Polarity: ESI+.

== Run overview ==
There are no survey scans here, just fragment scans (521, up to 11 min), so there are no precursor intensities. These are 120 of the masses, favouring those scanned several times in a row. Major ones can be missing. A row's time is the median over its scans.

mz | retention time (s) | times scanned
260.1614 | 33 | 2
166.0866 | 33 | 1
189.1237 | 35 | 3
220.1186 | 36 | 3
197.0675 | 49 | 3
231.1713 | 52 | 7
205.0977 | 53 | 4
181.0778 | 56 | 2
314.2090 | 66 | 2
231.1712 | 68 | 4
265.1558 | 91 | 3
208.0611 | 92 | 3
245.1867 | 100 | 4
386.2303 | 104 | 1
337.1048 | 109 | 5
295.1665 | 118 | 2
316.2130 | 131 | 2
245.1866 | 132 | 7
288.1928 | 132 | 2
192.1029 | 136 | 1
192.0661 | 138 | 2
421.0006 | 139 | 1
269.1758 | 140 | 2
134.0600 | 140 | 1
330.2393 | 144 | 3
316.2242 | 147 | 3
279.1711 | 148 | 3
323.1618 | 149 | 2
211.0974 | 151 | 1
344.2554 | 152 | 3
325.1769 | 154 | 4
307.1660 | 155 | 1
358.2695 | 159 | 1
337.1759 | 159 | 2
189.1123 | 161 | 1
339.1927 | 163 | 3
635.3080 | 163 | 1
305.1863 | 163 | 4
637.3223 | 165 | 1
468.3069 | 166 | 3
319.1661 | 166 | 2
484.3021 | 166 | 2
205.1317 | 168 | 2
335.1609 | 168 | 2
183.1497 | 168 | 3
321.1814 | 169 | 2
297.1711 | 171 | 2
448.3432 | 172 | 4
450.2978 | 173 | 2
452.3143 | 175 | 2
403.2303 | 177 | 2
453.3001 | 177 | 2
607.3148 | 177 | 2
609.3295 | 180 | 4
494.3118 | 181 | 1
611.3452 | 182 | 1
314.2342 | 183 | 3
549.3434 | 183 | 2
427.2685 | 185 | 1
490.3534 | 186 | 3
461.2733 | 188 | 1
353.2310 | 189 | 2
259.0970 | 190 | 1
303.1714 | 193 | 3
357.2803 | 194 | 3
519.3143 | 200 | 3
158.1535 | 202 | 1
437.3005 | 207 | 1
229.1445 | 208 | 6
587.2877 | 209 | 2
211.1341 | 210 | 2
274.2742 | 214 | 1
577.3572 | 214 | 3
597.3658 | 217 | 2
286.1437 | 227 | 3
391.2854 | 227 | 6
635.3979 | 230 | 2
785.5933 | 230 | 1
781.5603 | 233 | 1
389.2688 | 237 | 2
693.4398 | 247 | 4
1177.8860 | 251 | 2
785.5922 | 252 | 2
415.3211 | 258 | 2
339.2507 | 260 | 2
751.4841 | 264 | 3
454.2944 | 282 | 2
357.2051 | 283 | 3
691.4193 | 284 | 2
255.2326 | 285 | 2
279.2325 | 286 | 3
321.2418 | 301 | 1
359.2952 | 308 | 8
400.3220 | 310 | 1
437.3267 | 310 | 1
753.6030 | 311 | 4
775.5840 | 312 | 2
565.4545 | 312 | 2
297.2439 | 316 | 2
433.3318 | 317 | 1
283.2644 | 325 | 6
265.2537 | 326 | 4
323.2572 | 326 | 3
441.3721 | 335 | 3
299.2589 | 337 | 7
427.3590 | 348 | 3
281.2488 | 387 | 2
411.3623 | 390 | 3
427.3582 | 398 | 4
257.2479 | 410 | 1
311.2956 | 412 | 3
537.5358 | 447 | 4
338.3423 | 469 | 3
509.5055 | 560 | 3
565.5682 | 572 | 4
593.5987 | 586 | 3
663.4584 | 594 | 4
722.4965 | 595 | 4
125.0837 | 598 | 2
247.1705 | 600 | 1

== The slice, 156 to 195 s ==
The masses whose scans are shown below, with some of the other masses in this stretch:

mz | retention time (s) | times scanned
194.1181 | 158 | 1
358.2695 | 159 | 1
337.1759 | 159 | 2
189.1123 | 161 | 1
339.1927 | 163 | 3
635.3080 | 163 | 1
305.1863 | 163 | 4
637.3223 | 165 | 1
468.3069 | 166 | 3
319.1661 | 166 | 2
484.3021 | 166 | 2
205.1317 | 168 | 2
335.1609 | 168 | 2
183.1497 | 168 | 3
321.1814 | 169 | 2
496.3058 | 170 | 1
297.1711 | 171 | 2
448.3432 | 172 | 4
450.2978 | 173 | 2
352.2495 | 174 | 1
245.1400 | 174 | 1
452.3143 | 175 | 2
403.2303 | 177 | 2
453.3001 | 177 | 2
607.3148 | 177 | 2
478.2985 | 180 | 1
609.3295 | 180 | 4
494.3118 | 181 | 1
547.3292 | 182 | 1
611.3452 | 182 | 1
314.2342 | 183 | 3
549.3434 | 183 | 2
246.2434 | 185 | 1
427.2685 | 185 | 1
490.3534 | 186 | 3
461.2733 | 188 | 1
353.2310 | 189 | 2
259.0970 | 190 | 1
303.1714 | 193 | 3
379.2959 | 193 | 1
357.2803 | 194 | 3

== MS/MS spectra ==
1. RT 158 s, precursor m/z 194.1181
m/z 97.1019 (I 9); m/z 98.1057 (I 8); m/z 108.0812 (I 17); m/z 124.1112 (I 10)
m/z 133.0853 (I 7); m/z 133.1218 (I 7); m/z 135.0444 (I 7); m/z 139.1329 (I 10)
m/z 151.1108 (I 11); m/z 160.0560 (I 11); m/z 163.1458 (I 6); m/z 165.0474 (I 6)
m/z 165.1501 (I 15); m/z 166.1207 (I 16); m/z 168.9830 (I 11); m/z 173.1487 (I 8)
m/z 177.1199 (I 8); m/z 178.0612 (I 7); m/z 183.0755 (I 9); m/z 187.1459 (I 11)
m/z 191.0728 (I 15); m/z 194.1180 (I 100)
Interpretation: Ion C11H16NO2+, likely [M+H]+ of C11H15NO2; structure open.

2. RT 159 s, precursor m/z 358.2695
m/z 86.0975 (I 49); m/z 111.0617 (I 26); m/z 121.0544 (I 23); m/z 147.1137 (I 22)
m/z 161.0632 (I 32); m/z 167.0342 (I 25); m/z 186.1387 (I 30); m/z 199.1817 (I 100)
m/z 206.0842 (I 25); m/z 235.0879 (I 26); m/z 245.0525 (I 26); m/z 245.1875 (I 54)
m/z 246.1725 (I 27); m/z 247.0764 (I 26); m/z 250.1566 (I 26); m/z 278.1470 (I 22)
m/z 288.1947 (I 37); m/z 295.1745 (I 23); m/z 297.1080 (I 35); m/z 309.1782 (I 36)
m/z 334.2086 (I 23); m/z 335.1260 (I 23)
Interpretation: The ion is C18H36N3O4+. This scan alone may not settle the call. Some main peaks are unassigned, so the spectrum may be mixed.

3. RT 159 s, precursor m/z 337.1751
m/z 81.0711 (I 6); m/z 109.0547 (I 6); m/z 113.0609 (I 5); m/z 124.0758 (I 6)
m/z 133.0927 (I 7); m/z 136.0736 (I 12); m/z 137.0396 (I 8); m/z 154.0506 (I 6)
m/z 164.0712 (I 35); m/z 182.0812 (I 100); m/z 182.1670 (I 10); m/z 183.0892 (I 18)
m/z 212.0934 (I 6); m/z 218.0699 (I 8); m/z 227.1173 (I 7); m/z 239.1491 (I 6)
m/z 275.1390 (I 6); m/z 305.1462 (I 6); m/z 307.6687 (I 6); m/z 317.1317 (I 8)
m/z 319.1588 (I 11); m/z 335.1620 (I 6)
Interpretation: Ion C17H25N2O5+, likely [M+H]+ of C17H24N2O5; structure open. This scan alone may not settle the call.
Peaks:
- 275.1390: C15H19N2O3+ (C2H6O2 lost)
- 227.1173: C14H15N2O+
- 183.0892: C9H13NO3+•
- 182.0812: C9H12NO3+ (C8H13NO2 lost)
- 164.0712: C9H10NO2+ (C8H15NO3 lost)
- 154.0506: C7H8NO3+ (C10H17NO2 lost)
- 124.0758: C7H10NO+

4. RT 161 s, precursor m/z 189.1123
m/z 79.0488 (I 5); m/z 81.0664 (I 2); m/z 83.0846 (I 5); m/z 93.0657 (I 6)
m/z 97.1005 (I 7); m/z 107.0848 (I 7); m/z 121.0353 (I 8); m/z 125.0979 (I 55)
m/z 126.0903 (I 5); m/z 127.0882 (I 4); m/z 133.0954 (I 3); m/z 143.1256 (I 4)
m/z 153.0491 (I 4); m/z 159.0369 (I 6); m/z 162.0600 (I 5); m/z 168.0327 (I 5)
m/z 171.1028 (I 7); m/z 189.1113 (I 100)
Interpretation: Ion C9H17O4+, likely [M+H]+ of C9H16O4; structure open.

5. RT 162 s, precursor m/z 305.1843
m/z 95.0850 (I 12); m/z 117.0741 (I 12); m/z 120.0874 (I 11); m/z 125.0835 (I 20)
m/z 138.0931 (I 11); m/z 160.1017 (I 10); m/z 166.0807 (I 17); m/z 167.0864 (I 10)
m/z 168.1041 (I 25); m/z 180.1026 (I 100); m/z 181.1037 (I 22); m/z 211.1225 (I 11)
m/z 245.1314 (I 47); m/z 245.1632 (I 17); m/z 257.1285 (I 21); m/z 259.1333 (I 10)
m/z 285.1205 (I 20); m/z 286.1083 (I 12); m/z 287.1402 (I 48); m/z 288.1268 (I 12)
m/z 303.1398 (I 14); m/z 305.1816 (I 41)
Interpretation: The ion is C17H25N2O3+. This scan alone may not settle the call.

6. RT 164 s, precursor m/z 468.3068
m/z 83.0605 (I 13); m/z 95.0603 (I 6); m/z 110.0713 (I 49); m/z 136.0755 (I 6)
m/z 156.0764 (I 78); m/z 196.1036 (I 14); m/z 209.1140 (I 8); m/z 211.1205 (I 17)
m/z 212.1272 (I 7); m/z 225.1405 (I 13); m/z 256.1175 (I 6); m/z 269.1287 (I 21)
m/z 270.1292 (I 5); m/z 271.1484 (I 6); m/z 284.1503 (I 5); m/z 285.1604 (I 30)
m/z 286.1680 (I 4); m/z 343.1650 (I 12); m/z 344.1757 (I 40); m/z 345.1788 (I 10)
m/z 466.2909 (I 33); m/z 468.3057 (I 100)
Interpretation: Ion formula probably C24H42N3O6+.

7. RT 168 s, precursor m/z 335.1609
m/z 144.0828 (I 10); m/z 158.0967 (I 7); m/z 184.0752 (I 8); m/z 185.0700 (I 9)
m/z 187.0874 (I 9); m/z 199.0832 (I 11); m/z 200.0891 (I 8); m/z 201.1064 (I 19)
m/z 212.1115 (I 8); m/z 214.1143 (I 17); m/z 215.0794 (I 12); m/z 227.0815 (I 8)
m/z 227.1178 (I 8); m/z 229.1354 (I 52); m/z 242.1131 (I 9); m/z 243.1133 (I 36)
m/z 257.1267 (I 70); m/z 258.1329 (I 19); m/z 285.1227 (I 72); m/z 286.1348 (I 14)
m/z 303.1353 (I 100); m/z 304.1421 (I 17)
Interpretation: Ion C17H23N2O5+, likely [M+H]+ of C17H22N2O5; structure open.
Peaks:
- 304.1421: C16H20N2O4+•
- 303.1353: C16H19N2O4+ (CH4O lost)
- 285.1227: C16H17N2O3+
- 257.1267: C15H17N2O2+ (C2H6O3 lost)
- 243.1133: C14H15N2O2+ (C3H8O3 lost)
- 227.1178: C14H15N2O+ (C3H8O4 lost)
- 215.0794: C9H13NO5+•
- 199.0832: C9H13NO4+•
- 187.0874: C11H11N2O+ (C6H12O4 lost)
- 185.0700: C11H9N2O+ (C6H14O4 lost)
- 184.0752: C12H10NO+ (C5H13NO4 lost)
- 158.0967: C11H12N+ (C6H11NO5 lost)

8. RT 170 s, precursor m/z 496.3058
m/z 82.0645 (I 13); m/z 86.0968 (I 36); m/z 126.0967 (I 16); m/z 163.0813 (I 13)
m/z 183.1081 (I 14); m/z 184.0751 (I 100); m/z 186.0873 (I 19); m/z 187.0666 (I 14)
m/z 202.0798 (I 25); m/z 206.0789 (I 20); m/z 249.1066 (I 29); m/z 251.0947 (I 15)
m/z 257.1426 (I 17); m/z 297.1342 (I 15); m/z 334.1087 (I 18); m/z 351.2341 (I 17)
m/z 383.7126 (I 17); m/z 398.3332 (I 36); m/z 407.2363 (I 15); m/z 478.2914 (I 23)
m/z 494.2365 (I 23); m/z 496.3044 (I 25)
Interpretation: Fragments with one fitting formula: 86.0968 C5H12N+, 82.0645 C5H8N+. Formula: undetermined. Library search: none.

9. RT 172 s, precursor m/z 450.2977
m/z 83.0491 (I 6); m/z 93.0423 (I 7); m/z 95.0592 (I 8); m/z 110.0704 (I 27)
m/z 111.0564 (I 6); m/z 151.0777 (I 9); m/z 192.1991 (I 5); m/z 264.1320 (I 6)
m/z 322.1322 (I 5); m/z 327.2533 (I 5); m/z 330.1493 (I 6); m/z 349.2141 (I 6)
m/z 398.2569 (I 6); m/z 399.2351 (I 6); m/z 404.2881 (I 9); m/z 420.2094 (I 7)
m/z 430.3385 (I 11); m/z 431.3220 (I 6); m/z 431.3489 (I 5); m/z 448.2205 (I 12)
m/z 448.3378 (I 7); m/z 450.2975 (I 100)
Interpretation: Formula: undetermined. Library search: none.

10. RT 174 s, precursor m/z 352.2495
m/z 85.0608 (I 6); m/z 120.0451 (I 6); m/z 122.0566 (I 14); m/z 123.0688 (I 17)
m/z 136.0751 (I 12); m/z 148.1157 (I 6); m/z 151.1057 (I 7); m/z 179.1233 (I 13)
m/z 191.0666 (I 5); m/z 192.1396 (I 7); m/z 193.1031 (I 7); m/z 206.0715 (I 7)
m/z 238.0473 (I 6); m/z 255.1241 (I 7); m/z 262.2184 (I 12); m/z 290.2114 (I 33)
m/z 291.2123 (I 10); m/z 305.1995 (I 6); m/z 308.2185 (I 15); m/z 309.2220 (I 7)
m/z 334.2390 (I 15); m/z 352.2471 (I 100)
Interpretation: Ion formula probably C20H34NO4+.

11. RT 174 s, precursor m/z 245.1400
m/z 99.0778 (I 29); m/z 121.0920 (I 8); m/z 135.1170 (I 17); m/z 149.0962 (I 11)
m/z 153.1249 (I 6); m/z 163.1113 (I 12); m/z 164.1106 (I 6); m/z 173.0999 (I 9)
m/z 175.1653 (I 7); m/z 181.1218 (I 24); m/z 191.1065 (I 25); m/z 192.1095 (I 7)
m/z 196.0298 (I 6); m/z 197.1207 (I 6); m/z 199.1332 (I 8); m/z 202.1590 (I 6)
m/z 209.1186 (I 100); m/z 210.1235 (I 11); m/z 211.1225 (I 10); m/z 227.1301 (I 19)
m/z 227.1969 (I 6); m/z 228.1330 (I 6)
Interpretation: The ion is C12H21O5+. This scan alone may not settle the call.

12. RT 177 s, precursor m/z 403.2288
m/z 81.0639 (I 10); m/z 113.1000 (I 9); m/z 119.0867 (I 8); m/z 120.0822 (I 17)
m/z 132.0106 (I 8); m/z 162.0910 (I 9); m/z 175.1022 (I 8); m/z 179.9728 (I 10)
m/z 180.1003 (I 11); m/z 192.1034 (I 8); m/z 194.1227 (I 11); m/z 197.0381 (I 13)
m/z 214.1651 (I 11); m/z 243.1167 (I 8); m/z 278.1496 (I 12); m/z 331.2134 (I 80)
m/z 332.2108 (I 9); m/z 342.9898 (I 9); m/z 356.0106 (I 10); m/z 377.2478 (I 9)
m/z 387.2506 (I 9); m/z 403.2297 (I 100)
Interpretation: Formula: undetermined. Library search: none.

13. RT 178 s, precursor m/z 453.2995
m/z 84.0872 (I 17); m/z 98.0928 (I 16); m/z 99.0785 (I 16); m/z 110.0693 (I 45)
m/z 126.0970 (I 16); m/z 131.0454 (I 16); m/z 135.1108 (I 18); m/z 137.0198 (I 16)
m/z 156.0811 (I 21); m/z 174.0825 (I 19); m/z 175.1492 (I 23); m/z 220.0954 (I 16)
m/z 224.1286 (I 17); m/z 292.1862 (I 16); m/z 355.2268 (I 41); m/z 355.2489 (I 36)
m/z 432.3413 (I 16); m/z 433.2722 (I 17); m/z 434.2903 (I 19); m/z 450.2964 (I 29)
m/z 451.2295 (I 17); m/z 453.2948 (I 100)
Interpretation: Ion formula probably C27H42NaO4+. Another ion of the same compound would help confirm this. Some main peaks are unassigned, so the spectrum may be mixed.

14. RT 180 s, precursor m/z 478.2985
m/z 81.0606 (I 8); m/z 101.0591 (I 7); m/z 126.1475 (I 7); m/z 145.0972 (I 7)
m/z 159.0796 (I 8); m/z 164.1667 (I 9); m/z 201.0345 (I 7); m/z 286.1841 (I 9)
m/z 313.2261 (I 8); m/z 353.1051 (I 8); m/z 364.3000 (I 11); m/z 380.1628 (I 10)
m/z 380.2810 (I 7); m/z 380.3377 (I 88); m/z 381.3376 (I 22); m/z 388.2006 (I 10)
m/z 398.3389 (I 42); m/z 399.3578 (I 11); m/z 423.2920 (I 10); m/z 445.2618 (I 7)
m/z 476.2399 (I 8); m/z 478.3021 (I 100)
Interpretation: Neutral losses: SO3 to 398.3389. Formula: undetermined. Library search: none.

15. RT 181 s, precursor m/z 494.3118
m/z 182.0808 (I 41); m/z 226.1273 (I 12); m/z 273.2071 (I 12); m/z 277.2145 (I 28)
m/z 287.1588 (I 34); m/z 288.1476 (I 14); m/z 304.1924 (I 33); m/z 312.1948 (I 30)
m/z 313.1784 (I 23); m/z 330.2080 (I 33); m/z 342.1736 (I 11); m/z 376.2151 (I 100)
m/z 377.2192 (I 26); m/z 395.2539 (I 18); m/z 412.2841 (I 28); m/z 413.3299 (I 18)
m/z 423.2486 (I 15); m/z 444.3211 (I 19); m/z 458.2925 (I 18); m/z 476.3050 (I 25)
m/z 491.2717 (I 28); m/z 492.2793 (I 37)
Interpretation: Ion formula probably C27H44NO7+.

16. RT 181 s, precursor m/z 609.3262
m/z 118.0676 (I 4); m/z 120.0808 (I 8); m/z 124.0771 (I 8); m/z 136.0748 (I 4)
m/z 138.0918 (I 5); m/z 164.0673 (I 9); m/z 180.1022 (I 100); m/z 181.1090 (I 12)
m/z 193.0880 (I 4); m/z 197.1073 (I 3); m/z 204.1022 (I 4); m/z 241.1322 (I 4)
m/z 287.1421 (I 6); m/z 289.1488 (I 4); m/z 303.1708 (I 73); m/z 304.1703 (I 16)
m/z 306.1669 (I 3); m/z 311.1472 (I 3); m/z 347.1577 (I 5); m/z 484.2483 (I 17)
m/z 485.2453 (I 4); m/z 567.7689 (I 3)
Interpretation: Ion C33H45N4O7+, likely [M+H]+ of C33H44N4O7; structure open. This scan alone may not settle the call.
Peaks:
- 484.2483: C31H34NO4+
- 304.1703: C21H22NO+
- 303.1708: C17H23N2O3+
- 287.1421: C21H19O+
- 181.1090: C8H13N4O+
- 180.1022: C10H14NO2+
- 164.0673: C4H10N3O4+
- 138.0918: C8H12NO+
- 136.0748: C8H10NO+
- 120.0808: C8H10N+
Chance of each structure for C33H44N4O7 [M+H]+:
- 25% CCC1=C(C)C(Cc2[nH]c(Cc3[nH]c(CC4NC(=O)C(C)=C4CCO)c(C)c3CCC(=O)O)c(CCC(=O)O)c2C)NC1=O
- 3% CC=C1C(=O)NC(Cc2[nH]c(Cc3[nH]c(=CC4NC(=O)C(C)C4CC)c(=CO)c3CCC(=O)O)c(CCC(=O)O)c2C)C1C
- 3% CCC1C(=O)NC(Cc2[nH]c(Cc3[nH]c(C=C4NC(=O)C(C)C4CC)c(C)c3CCC(=O)O)c(CCC(=O)O)c2C)C1=CO
- 69% not listed

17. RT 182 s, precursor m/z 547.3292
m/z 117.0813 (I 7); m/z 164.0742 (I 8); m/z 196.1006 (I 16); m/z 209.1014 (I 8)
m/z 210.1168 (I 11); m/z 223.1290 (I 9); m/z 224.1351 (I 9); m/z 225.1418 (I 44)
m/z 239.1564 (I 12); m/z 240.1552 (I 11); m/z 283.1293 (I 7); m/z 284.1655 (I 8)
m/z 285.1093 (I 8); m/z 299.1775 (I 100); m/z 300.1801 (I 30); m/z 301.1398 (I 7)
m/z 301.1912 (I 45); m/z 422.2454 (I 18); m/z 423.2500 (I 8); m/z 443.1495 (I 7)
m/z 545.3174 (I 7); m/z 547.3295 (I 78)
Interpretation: Formula: undetermined. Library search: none.

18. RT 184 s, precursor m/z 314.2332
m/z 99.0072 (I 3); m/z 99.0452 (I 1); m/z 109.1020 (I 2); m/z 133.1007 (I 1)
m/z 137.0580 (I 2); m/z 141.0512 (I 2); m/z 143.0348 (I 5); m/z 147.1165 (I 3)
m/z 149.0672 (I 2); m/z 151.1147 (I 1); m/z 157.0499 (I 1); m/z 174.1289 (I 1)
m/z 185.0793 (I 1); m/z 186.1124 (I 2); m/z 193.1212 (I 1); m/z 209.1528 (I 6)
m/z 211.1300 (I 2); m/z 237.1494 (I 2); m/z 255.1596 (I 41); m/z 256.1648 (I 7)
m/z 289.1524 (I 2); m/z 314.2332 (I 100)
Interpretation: Ion formula probably C17H32NO4+.
Peaks:
- 314.2332: C17H32NO4+ precursor
- 255.1596: C14H23O4+ (C3H9N lost)
- 237.1494: C14H21O3+
- 209.1528: C13H21O2+ (C4H11NO2 lost)
- 147.1165: C11H15+
- 143.0348: C6H7O4+ (C11H25N lost)
- 109.1020: C8H13+
- 99.0072: C4H3O3+

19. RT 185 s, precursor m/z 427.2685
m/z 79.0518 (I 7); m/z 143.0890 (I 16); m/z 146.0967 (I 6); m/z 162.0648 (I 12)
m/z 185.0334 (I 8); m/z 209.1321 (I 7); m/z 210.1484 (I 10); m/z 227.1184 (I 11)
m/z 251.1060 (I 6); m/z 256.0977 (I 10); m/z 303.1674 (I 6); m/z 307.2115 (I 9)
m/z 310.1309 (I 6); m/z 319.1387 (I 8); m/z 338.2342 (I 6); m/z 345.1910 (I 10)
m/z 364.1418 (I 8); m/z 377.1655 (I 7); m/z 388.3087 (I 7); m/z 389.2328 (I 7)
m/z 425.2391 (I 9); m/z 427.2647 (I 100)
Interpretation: Fragments with one fitting formula: 146.0967 C10H12N+. Formula: undetermined. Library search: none.

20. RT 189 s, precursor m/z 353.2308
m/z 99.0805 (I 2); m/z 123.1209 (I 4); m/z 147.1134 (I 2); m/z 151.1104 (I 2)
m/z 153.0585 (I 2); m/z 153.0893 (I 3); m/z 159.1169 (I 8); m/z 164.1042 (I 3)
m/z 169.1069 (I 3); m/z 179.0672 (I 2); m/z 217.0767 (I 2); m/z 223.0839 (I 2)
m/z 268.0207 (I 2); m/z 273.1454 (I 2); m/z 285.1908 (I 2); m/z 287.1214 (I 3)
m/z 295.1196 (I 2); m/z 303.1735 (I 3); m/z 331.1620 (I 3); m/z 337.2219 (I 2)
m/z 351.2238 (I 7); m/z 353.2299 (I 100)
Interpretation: Ion formula probably C20H33O5+. This scan alone may not settle the call.

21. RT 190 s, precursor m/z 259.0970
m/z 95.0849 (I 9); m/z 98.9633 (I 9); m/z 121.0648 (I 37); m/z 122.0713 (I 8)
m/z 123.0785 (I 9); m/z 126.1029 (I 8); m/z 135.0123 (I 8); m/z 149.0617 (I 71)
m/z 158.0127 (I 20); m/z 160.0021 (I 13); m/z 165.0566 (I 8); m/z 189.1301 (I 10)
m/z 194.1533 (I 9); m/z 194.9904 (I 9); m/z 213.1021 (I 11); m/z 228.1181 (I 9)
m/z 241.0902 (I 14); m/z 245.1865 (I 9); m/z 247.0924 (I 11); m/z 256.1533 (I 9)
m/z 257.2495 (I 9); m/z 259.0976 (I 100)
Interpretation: Ion C15H15O4+, likely [M+H]+ of C15H14O4; structure open.

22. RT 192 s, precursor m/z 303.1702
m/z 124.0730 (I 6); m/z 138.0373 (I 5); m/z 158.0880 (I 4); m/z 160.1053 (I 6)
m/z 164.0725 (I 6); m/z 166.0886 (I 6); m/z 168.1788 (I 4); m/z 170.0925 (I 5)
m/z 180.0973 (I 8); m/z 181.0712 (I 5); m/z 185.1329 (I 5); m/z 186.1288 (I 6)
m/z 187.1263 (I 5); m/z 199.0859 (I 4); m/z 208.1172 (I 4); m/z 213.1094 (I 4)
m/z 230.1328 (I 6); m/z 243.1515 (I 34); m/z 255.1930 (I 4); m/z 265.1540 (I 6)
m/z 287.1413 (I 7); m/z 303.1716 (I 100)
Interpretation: Ion C17H23N2O3+, likely [M+H]+ of C17H22N2O3; structure open.

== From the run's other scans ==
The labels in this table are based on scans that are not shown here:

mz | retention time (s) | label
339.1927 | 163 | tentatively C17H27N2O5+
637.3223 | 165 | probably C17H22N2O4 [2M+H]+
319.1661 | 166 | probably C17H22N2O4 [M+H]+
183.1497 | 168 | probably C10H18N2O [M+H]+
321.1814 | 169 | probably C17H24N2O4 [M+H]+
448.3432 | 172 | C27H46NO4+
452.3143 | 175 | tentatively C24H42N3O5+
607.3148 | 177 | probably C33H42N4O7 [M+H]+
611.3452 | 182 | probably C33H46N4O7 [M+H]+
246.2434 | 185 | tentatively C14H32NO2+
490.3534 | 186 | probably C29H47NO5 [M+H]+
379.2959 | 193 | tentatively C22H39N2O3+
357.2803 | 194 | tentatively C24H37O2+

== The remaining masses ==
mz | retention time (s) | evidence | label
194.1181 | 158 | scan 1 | probably C11H15NO2 [M+H]+
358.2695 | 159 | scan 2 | probably C18H36N3O4+ (the spectrum may be mixed)
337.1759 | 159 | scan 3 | probably C17H24N2O5 [M+H]+
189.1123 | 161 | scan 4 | probably C9H16O4 [M+H]+
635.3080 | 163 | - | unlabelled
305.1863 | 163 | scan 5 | probably C17H25N2O3+
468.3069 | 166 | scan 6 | tentatively C24H42N3O6+
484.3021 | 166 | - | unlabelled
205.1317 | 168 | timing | probably [M+Na]+ of the molecule that gives 183.1497 (C10H18N2O)
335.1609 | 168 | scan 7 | probably C17H22N2O5 [M+H]+
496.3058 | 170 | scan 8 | unlabelled
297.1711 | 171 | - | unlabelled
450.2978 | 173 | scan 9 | unlabelled
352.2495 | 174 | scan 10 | tentatively C20H34NO4+
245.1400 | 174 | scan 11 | probably C12H21O5+
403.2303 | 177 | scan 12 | unlabelled
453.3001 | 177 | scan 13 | tentatively C27H42NaO4+ (the spectrum may be mixed)
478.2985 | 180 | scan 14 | unlabelled
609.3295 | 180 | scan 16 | probably C33H44N4O7 [M+H]+
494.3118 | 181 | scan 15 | tentatively C27H44NO7+
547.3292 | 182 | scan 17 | unlabelled
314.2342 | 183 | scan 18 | tentatively C17H32NO4+
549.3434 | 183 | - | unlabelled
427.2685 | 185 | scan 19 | unlabelled
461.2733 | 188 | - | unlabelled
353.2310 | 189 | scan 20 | tentatively C20H33O5+
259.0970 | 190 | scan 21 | probably C15H14O4 [M+H]+
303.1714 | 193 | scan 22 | probably C17H22N2O3 [M+H]+

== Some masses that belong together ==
- At 168 s, 2 masses probably come from one molecule, C10H18N2O: 183.1497 [M+H]+ and 205.1317 [M+Na]+.